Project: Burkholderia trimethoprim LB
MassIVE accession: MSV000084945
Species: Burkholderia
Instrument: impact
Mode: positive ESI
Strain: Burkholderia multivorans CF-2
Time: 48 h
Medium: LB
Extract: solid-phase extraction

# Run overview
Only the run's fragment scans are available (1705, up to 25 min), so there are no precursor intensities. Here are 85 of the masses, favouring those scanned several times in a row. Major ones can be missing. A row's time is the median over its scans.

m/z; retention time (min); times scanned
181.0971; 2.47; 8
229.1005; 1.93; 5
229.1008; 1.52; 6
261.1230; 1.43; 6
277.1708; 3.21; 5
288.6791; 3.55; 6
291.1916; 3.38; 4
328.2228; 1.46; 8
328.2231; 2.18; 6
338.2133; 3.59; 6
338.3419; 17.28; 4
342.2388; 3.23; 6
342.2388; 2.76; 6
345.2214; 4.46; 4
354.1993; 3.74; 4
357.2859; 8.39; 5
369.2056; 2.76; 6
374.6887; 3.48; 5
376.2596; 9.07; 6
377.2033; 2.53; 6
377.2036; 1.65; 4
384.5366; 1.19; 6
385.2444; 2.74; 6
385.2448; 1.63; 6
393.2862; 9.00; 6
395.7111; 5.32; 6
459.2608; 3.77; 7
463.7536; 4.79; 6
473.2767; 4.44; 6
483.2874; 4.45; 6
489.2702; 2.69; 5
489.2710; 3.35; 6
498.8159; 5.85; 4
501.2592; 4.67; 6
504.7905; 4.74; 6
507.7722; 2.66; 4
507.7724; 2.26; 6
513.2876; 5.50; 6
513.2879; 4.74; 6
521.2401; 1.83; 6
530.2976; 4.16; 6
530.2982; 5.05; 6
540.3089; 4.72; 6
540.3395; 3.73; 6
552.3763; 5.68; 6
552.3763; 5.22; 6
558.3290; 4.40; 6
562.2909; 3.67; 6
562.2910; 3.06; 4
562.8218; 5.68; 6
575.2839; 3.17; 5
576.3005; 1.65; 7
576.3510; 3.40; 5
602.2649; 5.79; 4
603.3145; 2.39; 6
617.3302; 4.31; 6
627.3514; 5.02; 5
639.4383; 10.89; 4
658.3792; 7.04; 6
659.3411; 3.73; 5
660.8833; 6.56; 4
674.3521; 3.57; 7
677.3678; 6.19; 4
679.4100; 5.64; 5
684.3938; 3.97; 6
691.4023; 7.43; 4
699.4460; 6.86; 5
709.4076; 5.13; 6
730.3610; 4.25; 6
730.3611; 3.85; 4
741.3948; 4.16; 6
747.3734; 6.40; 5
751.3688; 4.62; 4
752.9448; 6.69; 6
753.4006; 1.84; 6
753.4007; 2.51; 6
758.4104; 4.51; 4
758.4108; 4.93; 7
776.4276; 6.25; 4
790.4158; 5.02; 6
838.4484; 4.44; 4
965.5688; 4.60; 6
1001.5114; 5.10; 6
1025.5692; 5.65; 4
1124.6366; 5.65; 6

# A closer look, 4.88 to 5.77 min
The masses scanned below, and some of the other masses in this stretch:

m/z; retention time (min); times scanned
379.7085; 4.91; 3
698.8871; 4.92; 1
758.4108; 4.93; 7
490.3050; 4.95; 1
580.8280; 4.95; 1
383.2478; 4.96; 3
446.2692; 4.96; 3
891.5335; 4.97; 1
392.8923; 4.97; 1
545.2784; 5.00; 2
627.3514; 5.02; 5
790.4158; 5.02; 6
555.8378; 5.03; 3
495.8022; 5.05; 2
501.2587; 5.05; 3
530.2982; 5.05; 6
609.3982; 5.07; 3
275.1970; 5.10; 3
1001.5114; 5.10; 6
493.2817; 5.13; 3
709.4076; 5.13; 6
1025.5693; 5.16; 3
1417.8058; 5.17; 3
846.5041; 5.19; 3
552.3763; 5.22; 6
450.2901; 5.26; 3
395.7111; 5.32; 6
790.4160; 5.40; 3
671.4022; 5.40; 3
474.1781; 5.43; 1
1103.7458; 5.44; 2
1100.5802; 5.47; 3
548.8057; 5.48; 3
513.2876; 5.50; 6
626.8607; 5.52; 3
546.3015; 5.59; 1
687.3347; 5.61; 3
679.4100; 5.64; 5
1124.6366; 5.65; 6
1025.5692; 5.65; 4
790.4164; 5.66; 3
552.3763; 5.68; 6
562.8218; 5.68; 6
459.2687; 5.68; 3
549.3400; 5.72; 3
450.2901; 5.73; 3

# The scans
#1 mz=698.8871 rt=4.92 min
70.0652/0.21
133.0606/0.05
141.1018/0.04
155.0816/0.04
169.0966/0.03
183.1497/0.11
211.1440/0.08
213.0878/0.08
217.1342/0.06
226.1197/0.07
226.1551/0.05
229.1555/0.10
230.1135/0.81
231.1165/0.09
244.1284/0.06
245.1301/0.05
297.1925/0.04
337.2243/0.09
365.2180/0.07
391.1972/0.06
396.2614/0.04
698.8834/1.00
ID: Low-mass fragments fit 155.0816 C7H11N2O2+, 141.1018 C7H13N2O+, 70.0652 C4H8N+.

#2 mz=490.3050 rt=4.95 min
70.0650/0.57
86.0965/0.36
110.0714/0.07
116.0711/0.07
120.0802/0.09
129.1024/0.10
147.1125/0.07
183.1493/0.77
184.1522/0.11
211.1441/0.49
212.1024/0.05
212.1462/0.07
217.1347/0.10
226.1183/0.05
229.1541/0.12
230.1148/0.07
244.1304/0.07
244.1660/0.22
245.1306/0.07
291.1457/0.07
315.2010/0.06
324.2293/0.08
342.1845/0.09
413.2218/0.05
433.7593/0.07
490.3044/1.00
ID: Low-mass fragments fit 147.1125 C6H15N2O2+, 129.1024 C6H13N2O+, 86.0965 C5H12N+, 70.0650 C4H8N+.

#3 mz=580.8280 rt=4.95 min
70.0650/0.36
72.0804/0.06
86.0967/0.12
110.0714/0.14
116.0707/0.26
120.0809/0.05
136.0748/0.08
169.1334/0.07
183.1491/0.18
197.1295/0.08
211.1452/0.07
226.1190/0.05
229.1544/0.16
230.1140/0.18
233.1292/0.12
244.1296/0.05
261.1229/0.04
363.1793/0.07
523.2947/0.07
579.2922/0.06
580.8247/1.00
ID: Low-mass fragments fit 169.1334 C9H17N2O+, 116.0707 C5H10NO2+, 86.0967 C5H12N+, 72.0804 C4H10N+, 70.0650 C4H8N+.

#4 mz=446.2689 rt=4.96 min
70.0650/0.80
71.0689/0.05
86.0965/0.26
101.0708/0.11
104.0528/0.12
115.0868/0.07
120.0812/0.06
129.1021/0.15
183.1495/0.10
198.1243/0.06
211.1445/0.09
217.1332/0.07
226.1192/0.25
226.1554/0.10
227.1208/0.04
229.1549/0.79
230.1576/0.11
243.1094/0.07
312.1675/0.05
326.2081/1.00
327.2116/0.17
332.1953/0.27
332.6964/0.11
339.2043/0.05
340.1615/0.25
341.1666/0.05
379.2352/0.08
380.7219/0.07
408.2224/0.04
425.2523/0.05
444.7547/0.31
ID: Low-mass fragments fit 129.1021 C6H13N2O+, 115.0868 C5H11N2O+, 101.0708 C4H9N2O+, 86.0965 C5H12N+, 70.0650 C4H8N+.

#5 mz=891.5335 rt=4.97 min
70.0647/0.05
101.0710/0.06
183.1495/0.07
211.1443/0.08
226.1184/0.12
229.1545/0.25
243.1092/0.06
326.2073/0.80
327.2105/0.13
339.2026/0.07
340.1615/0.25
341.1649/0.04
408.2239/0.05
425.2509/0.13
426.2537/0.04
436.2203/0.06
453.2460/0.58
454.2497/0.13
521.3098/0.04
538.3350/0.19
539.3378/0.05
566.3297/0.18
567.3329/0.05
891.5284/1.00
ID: Tentatively CCC(C)C(NC(=O)C(CC(N)=O)NC(=O)C(CCC(N)=O)NC(=O)C1CCCN1C(=O)C(N)CC(C)C)C(=O)N1CCCC1C(=O)N1CCCC1C(=O)NC(CC(C)C)C(=O)O or a related isomer (C42H70N10O11, [M+H]+).
Ranked candidates for C42H70N10O11 [M+H]+: 0.14 CCC(C)C(NC(=O)C(CC(N)=O)NC(=O)C(CCC(N)=O)NC(=O)C1CCCN1C(=O)C(N)CC(C)C)C(=O)N1CCCC1C(=O)N1CCCC1C(=O)NC(CC(C)C)C(=O)O | 0.86 none of these

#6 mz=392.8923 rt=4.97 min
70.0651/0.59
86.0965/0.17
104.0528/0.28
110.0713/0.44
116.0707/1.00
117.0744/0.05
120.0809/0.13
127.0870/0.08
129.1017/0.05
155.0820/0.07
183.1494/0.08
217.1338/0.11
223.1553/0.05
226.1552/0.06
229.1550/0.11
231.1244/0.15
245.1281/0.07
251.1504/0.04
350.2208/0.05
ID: Low-mass fragments fit 127.0870 C6H11N2O+, 116.0707 C5H10NO2+, 110.0713 C5H8N3+, 86.0965 C5H12N+, 70.0651 C4H8N+.

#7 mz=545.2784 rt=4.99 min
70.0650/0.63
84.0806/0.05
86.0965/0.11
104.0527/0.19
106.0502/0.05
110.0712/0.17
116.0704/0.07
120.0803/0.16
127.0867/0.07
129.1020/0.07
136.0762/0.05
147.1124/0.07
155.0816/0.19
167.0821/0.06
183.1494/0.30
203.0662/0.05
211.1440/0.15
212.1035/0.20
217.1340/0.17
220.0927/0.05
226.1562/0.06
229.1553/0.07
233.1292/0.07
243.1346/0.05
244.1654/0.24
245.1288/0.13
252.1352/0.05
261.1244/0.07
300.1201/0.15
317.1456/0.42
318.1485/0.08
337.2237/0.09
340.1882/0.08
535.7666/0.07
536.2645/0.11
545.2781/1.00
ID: Low-mass fragments fit 155.0816 C7H11N2O2+, 129.1020 C6H13N2O+, 110.0712 C5H8N3+, 86.0965 C5H12N+, 70.0650 C4H8N+.

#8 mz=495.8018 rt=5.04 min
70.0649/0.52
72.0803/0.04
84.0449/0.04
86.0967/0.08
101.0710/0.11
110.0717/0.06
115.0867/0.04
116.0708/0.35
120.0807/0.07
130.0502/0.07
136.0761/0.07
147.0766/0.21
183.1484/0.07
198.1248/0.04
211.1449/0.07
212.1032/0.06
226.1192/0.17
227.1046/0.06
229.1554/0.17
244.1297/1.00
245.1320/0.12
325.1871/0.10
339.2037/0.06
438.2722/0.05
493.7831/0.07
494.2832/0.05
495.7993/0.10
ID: Low-mass fragments fit 147.0766 C5H11N2O3+, 116.0708 C5H10NO2+, 101.0710 C4H9N2O+, 86.0967 C5H12N+, 70.0649 C4H8N+.

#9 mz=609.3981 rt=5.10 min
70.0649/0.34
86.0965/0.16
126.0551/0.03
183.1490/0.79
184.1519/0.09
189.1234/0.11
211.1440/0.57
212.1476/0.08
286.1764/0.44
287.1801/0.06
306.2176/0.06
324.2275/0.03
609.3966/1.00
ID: Tentatively CCC(C)C(N)C(=O)NC(CC(C)C)C(=O)N1CCCC1C(=O)NC(C(=O)N1CCCC1C(=O)NC(C)C(=O)O)C(C)C or a related isomer (C30H52N6O7, [M+H]+). Likely class: Polypeptides.

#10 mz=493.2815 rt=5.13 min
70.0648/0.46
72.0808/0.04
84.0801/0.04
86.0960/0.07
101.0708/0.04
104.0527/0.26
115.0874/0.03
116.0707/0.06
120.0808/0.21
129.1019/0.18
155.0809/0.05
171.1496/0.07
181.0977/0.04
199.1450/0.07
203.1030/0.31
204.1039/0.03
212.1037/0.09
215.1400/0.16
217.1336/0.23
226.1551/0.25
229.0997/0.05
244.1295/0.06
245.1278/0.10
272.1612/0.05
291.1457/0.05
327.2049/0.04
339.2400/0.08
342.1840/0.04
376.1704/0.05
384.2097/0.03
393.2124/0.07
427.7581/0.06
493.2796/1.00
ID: Tentative composition C28H37N4O4+. This spectrum alone may not be enough to confirm it.
Ranked candidates for C28H36N4O4 [M+H]+: 0.22 O=C1C2c3cc(ccc3OC2c2ccc(O)cc2)C2CC(O)=NCCCN1CCCCNCCCN2 | 0.04 O=C1CC2NCCCNCCCCN(CCCN1)C(=O)C=Cc1ccc(O)c(c1)Oc1ccc2cc1 | 0.74 none of these

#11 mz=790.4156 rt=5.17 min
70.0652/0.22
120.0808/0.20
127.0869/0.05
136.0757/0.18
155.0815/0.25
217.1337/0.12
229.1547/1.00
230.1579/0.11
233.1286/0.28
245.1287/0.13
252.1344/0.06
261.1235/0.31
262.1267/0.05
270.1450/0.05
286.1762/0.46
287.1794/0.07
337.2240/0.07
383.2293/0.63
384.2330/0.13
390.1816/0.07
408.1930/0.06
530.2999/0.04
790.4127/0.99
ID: Likely CCC(C)C(NC(=O)C1CCCN1C(=O)CNC(=O)C1CCCN1C(=O)C(Cc1ccccc1)NC(=O)C1CCCN1C(=O)C(N)Cc1ccc(O)cc1)C(=O)O or a close isomer (C41H55N7O9, [M+H]+).

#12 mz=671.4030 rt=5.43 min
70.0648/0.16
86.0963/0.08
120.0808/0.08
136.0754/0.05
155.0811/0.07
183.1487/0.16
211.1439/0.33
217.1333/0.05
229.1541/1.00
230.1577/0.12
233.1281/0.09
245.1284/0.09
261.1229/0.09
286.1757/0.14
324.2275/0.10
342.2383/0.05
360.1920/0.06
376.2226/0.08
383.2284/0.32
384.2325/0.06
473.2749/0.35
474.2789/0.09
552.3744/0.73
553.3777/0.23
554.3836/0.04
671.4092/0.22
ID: Low-mass fragments fit 155.0811 C7H11N2O2+, 86.0963 C5H12N+, 70.0648 C4H8N+.

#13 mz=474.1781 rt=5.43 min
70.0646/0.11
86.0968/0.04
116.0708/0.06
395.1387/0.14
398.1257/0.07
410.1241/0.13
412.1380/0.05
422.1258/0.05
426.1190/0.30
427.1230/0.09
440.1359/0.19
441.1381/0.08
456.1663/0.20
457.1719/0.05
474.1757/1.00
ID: C25H24N5O5+; most likely C25H23N5O5 as [M+H]+. No structure assigned.

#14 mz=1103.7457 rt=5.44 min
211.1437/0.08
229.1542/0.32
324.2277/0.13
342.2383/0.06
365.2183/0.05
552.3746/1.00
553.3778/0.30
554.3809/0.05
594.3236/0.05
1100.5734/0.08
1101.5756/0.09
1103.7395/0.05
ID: The ion is C56H99N10O12+. Much of the strong signal is not assigned to this ion.

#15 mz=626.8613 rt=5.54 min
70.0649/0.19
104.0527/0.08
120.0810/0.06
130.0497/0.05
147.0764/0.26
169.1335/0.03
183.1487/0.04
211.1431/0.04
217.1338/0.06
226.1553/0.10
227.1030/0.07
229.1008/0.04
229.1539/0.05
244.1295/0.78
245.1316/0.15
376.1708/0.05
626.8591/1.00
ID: Low-mass fragments fit 147.0764 C5H11N2O3+, 130.0497 C5H8NO3+, 70.0649 C4H8N+.

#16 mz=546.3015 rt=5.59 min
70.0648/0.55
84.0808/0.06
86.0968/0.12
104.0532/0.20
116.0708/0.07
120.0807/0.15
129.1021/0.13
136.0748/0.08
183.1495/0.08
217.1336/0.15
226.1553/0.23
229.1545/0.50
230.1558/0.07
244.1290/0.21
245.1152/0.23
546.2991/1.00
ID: Low-mass fragments fit 129.1021 C6H13N2O+, 116.0708 C5H10NO2+, 86.0968 C5H12N+, 84.0808 C5H10N+, 70.0648 C4H8N+.

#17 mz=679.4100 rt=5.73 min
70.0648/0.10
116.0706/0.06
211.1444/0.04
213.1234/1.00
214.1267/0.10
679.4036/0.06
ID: Low-mass fragments fit 116.0706 C5H10NO2+, 70.0648 C4H8N+.

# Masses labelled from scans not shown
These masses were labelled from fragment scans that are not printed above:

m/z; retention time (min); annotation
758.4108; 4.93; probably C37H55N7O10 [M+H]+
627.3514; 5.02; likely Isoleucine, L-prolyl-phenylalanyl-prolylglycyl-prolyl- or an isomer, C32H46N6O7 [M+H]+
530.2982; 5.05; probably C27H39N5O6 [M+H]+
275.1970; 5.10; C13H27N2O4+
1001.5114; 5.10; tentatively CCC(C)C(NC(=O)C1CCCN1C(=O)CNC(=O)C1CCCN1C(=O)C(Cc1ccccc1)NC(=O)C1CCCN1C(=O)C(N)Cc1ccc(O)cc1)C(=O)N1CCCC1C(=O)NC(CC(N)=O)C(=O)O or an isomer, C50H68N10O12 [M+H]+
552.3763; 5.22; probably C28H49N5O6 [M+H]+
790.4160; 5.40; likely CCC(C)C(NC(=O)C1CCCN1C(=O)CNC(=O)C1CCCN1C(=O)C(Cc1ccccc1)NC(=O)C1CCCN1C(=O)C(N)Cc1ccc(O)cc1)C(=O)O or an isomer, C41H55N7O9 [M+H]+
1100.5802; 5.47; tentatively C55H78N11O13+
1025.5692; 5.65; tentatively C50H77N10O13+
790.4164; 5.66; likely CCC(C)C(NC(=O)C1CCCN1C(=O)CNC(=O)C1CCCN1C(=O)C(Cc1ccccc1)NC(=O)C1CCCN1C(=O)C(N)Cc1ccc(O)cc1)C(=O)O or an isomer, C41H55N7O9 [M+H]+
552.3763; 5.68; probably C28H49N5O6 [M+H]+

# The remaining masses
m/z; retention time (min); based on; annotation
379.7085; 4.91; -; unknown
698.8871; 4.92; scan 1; unknown
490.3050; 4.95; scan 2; unknown
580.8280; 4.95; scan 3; unknown
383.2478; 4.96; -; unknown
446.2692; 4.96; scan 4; unknown
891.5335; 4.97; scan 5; tentatively CCC(C)C(NC(=O)C(CC(N)=O)NC(=O)C(CCC(N)=O)NC(=O)C1CCCN1C(=O)C(N)CC(C)C)C(=O)N1CCCC1C(=O)N1CCCC1C(=O)NC(CC(C)C)C(=O)O or an isomer, C42H70N10O11 [M+H]+
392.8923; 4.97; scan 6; unknown
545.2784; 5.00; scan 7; unknown
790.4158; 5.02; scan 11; likely CCC(C)C(NC(=O)C1CCCN1C(=O)CNC(=O)C1CCCN1C(=O)C(Cc1ccccc1)NC(=O)C1CCCN1C(=O)C(N)Cc1ccc(O)cc1)C(=O)O or an isomer, C41H55N7O9 [M+H]+
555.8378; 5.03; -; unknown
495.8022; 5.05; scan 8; unknown
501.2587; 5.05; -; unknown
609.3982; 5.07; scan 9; tentatively CCC(C)C(N)C(=O)NC(CC(C)C)C(=O)N1CCCC1C(=O)NC(C(=O)N1CCCC1C(=O)NC(C)C(=O)O)C(C)C or an isomer, C30H52N6O7 [M+H]+
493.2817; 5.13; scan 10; tentatively C28H37N4O4+
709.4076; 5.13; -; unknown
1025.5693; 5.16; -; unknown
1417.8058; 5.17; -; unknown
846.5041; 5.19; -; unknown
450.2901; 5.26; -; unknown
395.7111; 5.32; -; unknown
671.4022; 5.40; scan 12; unknown
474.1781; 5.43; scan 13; probably C25H23N5O5 [M+H]+
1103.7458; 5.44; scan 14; probably C56H99N10O12+ (the spectrum may be mixed)
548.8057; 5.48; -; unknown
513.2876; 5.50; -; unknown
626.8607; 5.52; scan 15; unknown
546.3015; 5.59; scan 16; unknown
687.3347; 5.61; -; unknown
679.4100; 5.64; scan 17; unknown
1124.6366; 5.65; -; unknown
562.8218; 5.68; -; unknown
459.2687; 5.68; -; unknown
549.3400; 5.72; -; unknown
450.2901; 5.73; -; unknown